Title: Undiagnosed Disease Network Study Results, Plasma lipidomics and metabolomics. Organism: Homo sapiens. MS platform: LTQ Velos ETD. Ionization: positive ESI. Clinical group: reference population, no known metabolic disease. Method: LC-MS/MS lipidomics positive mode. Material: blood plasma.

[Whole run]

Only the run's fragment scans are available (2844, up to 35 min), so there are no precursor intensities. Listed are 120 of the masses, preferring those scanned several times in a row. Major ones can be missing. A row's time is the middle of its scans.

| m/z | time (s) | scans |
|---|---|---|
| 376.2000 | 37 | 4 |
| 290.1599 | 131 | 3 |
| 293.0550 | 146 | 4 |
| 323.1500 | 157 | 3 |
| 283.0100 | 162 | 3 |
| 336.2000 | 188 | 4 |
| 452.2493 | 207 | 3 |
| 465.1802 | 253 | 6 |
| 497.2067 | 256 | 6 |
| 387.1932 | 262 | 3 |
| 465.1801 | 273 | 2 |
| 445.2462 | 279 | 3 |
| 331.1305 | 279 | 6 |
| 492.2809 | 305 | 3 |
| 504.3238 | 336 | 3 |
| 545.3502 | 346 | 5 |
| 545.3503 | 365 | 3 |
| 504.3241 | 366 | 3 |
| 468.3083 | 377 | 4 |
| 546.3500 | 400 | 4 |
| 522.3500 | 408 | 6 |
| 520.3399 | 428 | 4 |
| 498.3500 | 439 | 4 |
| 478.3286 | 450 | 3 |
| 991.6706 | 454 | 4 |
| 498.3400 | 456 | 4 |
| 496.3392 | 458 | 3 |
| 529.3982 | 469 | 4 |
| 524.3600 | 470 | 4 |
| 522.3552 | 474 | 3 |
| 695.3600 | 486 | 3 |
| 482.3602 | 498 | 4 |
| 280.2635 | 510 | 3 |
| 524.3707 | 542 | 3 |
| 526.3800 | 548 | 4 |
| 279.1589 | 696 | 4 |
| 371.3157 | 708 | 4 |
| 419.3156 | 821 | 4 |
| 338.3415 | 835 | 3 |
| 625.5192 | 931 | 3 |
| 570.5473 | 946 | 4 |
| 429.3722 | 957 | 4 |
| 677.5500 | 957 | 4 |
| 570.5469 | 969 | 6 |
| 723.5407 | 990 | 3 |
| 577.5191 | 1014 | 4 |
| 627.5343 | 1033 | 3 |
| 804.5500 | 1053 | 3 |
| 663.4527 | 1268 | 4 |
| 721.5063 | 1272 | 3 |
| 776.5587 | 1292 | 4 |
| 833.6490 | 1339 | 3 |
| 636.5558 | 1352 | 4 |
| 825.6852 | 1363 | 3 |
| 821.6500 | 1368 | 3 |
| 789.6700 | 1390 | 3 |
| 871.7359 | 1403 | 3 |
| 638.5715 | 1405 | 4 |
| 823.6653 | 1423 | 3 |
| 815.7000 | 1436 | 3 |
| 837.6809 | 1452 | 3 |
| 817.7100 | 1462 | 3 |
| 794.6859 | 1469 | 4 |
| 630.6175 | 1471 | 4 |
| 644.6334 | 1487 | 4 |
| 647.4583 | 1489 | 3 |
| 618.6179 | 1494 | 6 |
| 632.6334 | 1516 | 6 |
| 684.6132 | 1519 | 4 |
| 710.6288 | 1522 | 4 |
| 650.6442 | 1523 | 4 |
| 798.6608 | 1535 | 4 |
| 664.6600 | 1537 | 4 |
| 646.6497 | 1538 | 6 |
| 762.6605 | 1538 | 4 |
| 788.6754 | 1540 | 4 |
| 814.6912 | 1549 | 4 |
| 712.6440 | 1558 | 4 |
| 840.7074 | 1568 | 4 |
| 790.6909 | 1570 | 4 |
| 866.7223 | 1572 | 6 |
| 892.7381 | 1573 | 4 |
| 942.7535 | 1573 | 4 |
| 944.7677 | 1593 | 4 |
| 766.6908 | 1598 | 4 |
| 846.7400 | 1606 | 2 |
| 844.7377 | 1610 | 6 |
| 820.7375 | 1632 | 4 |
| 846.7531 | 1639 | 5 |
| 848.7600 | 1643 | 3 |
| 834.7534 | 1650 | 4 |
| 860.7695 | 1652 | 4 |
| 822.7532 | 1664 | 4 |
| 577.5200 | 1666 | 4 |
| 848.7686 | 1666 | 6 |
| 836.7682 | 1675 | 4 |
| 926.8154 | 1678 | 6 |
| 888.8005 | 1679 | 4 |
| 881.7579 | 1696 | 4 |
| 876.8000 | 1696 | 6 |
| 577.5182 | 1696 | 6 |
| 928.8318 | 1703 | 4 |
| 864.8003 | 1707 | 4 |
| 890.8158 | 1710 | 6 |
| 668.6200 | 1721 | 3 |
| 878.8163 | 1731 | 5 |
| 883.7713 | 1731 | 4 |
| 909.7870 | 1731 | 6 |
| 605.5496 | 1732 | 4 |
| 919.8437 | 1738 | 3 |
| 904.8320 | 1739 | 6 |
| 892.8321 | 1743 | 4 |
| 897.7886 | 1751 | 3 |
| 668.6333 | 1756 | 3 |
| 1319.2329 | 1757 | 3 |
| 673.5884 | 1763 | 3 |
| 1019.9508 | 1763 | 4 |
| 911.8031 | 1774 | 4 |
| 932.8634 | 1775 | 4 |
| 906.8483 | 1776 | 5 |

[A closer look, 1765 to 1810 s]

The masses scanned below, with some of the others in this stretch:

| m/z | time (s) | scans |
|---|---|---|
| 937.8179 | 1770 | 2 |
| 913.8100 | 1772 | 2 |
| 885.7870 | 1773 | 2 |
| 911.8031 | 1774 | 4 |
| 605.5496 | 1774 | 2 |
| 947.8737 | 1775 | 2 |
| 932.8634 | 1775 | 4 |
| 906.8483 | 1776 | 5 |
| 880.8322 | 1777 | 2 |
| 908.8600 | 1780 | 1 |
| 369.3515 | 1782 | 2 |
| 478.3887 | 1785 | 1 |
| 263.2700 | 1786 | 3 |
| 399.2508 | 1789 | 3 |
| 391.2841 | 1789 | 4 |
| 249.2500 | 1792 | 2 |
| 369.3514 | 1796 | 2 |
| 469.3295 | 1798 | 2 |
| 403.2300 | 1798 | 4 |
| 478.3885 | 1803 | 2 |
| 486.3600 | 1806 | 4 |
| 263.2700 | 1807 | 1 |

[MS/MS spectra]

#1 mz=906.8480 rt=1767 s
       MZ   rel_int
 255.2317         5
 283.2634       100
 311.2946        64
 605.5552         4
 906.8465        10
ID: Tentative composition C57H112NO6+.
Peaks:
  m/z 906.8465 C57H112NO6+ precursor
  m/z 311.2946 C20H39O2+
  m/z 283.2634 C18H35O2+
  m/z 255.2317 C16H31O2+

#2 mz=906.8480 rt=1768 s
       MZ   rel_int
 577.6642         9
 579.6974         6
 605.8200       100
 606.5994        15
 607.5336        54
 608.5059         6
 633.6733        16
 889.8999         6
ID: Tentative composition C57H112NO6+.

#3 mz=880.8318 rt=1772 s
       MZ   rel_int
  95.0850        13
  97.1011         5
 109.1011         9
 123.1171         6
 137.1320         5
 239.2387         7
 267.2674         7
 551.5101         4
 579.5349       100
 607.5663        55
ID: triacylglycerol; TG 52:0; C55H106O6; [M+NH4]+.
Peaks:
  m/z 607.5663 C39H75O4+
  m/z 579.5349 C37H71O4+
  m/z 267.2674 C18H35O+
  m/z 137.1320 C10H17+
  m/z 123.1171 C9H15+
  m/z 109.1011 C8H13+
  m/z 97.1011 C7H13+
  m/z 95.0850 C7H11+

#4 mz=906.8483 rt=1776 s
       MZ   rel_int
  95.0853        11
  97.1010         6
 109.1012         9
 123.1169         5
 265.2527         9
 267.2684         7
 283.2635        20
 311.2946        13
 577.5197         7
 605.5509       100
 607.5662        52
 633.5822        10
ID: Lipid: TG 54:1 (C57H108O6, [M+NH4]+).
Peaks:
  m/z 633.5822 C41H77O4+
  m/z 607.5662 C39H75O4+
  m/z 605.5509 C39H73O4+
  m/z 577.5197 C37H69O4+
  m/z 311.2946 C20H39O2+
  m/z 283.2635 C18H35O2+
  m/z 267.2684 C18H35O+
  m/z 265.2527 C18H33O+
  m/z 123.1169 C9H15+
  m/z 109.1012 C8H13+
  m/z 97.1010 C7H13+
  m/z 95.0853 C7H11+

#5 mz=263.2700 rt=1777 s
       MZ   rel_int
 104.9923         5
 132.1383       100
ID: Tentative composition C14H35N2O2+.
Peaks:
  m/z 132.1383 C7H18NO+

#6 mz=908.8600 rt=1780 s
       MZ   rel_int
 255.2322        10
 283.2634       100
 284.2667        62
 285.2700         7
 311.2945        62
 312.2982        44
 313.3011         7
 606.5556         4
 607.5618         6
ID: C57H114NO6+; most likely C57H110O6 as [M+NH4]+. No structure assigned.
Peaks:
  m/z 311.2945 C20H39O2+
  m/z 283.2634 C18H35O2+
  m/z 255.2322 C16H31O2+

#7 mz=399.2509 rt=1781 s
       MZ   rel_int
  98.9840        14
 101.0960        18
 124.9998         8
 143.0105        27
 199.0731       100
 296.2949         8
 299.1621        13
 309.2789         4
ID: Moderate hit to Tri(butoxyethyl)phosphate, CCCCOCCOP(=O)(OCCOCCCC)OCCOCCCC; C18H39O7P as [M+H]+. The formula is firmer than the structure.
Peaks:
  m/z 299.1621 C12H28O6P+
  m/z 199.0731 C6H16O5P+
  m/z 143.0105 C2H8O5P+
  m/z 124.9998 C2H6O4P+

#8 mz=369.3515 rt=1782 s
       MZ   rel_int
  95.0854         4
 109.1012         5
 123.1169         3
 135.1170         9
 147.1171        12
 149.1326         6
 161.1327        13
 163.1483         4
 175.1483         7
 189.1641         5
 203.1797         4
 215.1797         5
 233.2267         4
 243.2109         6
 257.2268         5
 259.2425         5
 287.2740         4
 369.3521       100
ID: Composition C27H45+; not identified further.
Peaks:
  m/z 369.3521 C27H45+ precursor
  m/z 287.2740 C21H35+
  m/z 259.2425 C19H31+
  m/z 257.2268 C19H29+
  m/z 243.2109 C18H27+
  m/z 233.2267 C17H29+
  m/z 215.1797 C16H23+
  m/z 203.1797 C15H23+
  m/z 189.1641 C14H21+
  m/z 175.1483 C13H19+
  m/z 163.1483 C12H19+
  m/z 161.1327 C12H17+
  m/z 149.1326 C11H17+
  m/z 147.1171 C11H15+
  m/z 135.1170 C10H15+
  m/z 123.1169 C9H15+
  m/z 109.1012 C8H13+
  m/z 95.0854 C7H11+

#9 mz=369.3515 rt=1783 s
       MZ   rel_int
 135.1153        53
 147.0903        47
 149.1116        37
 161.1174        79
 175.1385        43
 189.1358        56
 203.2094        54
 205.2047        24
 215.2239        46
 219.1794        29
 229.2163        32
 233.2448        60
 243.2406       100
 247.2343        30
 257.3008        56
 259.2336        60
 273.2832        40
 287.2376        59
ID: Tentative composition C27H45+. A better scan would help confirm this. Much of the strong signal is not assigned to this ion.

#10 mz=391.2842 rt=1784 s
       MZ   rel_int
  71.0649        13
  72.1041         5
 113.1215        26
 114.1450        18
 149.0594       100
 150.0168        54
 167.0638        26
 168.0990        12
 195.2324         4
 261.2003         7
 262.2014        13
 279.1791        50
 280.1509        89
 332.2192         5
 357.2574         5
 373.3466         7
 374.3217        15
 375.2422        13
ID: Tentative composition C24H39O4+. Much of the strong signal is not assigned to this ion.

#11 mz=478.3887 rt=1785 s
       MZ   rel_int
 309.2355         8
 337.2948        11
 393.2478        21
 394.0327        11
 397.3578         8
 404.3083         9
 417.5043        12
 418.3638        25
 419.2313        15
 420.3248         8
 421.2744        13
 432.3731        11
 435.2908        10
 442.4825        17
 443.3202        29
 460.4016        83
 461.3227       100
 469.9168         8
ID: Tentative composition C29H52NO4+. A better scan would help confirm this. Much of the strong signal is not assigned to this ion.

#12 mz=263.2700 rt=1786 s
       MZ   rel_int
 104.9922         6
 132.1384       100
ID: Tentative composition C14H35N2O2+.
Peaks:
  m/z 132.1384 C7H18NO+

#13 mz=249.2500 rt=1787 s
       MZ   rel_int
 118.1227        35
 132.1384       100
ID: Formula: undetermined. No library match.

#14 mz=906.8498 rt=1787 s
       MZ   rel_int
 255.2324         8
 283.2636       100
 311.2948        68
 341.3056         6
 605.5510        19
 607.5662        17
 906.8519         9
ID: C57H112NO6+; most likely C57H108O6 as [M+NH4]+. No structure assigned. Likely class: Glycerolipids.
Peaks:
  m/z 906.8519 C57H112NO6+ precursor
  m/z 607.5662 C39H75O4+
  m/z 605.5510 C39H73O4+
  m/z 341.3056 C21H41O3+
  m/z 311.2948 C20H39O2+
  m/z 283.2636 C18H35O2+
  m/z 255.2324 C16H31O2+

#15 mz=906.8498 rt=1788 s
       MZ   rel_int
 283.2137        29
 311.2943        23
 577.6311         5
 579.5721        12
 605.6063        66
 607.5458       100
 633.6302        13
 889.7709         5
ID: Tentative composition C57H112NO6+.

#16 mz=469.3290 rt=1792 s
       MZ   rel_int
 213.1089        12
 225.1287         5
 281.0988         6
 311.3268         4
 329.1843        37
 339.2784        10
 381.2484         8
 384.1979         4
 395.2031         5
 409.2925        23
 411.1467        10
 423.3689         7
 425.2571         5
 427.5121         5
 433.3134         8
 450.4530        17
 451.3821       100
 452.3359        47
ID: Tentative composition C28H46NaO4+. Another ion of the same compound would help confirm this.

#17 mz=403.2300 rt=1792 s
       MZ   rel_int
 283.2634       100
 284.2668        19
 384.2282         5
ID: Tentative composition C20H35O8+. A better scan would help confirm this.

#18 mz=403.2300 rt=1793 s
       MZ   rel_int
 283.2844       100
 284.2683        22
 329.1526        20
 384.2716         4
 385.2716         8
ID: Tentative composition C20H35O8+. A better scan would help confirm this. Much of the strong signal is not assigned to this ion.

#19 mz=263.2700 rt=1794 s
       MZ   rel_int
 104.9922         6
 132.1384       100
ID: Tentative composition C14H35N2O2+.
Peaks:
  m/z 132.1384 C7H18NO+

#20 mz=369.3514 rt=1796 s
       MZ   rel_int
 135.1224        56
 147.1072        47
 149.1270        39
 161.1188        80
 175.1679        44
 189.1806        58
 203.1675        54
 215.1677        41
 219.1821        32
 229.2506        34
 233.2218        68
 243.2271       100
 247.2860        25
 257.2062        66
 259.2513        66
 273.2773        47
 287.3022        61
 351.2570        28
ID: Composition C27H45+; not identified further. A better scan would help confirm this. Much of the strong signal is not assigned to this ion.

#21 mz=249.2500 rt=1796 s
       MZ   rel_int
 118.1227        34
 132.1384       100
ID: Formula: undetermined. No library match.

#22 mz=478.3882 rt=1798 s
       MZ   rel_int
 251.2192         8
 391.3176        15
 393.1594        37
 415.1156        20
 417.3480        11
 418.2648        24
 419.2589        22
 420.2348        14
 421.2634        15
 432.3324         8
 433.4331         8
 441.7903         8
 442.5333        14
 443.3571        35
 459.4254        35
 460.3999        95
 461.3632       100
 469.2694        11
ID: Tentative composition C29H52NO4+.

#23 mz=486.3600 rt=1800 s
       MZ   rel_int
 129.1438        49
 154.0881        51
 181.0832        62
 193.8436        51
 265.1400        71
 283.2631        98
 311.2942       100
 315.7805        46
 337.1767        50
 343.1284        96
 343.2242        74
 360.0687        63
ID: Tentative composition C30H48NO4+. A better scan would help confirm this.

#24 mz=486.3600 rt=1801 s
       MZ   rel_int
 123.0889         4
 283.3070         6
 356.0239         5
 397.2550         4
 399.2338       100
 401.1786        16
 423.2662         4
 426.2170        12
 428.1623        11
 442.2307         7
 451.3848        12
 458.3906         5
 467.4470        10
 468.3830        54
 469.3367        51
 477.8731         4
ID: Tentative composition C30H48NO4+. A better scan would help confirm this.

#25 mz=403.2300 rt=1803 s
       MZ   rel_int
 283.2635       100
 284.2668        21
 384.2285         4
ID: Tentative formulas, best first: C24H35O3S+ 0.30. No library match.

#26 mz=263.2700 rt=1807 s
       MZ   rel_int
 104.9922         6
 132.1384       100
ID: Tentative composition C14H35N2O2+.
Peaks:
  m/z 132.1384 C7H18NO+

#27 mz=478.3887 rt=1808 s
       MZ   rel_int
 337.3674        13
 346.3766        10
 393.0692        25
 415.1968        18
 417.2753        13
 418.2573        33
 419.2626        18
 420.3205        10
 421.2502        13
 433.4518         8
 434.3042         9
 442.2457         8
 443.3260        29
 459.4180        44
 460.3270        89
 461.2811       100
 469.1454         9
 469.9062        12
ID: Tentative composition C29H52NO4+. A better scan would help confirm this. Much of the strong signal is not assigned to this ion.

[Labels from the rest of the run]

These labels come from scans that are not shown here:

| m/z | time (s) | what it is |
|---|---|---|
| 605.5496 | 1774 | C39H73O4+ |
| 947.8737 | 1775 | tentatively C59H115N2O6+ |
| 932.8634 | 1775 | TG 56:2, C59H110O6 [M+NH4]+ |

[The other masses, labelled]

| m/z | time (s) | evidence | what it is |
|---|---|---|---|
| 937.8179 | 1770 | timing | probably [M+Na]+ of the molecule that gives 932.8634 (TG 56:2) |
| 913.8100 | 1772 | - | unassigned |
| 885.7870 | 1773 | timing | probably [M+Na]+ of the molecule that gives 880.8322 (TG 52:0) |
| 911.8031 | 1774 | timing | probably [M+Na]+ of the molecule that gives 906.8483 (TG 54:1) |
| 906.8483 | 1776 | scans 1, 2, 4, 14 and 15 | TG 54:1, C57H108O6 [M+NH4]+ |
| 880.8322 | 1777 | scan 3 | TG 52:0, C55H106O6 [M+NH4]+ |
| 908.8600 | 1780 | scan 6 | probably C57H110O6 [M+NH4]+ |
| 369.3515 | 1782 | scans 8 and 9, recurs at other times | C27H45+ (perhaps background, or a peak's tail) |
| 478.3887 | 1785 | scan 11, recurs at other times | tentatively C29H52NO4+ (the spectrum may be mixed) (perhaps background, or a peak's tail) |
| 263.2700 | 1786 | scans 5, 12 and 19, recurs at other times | tentatively C14H35N2O2+ (perhaps background, or a peak's tail) |
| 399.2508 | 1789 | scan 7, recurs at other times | tentatively Tri(butoxyethyl)phosphate or an isomer, C18H39O7P [M+H]+, usually a lab contaminant (perhaps background, or a peak's tail) |
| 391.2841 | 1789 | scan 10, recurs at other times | tentatively C24H39O4+ (the spectrum may be mixed) (perhaps background, or a peak's tail) |
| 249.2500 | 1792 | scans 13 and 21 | unassigned |
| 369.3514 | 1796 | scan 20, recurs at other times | probably C27H45+ (the spectrum may be mixed) (perhaps background, or a peak's tail) |
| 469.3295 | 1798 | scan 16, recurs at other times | tentatively C28H46NaO4+ (perhaps background, or a peak's tail) |
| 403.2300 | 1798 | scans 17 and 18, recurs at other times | tentatively C20H35O8+ (perhaps background, or a peak's tail) |
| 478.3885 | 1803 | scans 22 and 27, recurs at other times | tentatively C29H52NO4+ (perhaps background, or a peak's tail) |
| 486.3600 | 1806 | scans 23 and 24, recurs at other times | tentatively C30H48NO4+ (perhaps background, or a peak's tail) |
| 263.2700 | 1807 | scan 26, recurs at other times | tentatively C14H35N2O2+ (perhaps background, or a peak's tail) |

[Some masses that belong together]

- At 1775 s, 2 masses probably come from one molecule, TG 56:2 (C59H110O6): 932.8634 [M+NH4]+ and 937.8179 [M+Na]+.
- At 1776 s, 2 masses probably come from one molecule, TG 54:1 (C57H108O6): 906.8483 [M+NH4]+ and 911.8031 [M+Na]+.
- At 1777 s, 2 masses probably come from one molecule, TG 52:0 (C55H106O6): 880.8322 [M+NH4]+ and 885.7870 [M+Na]+.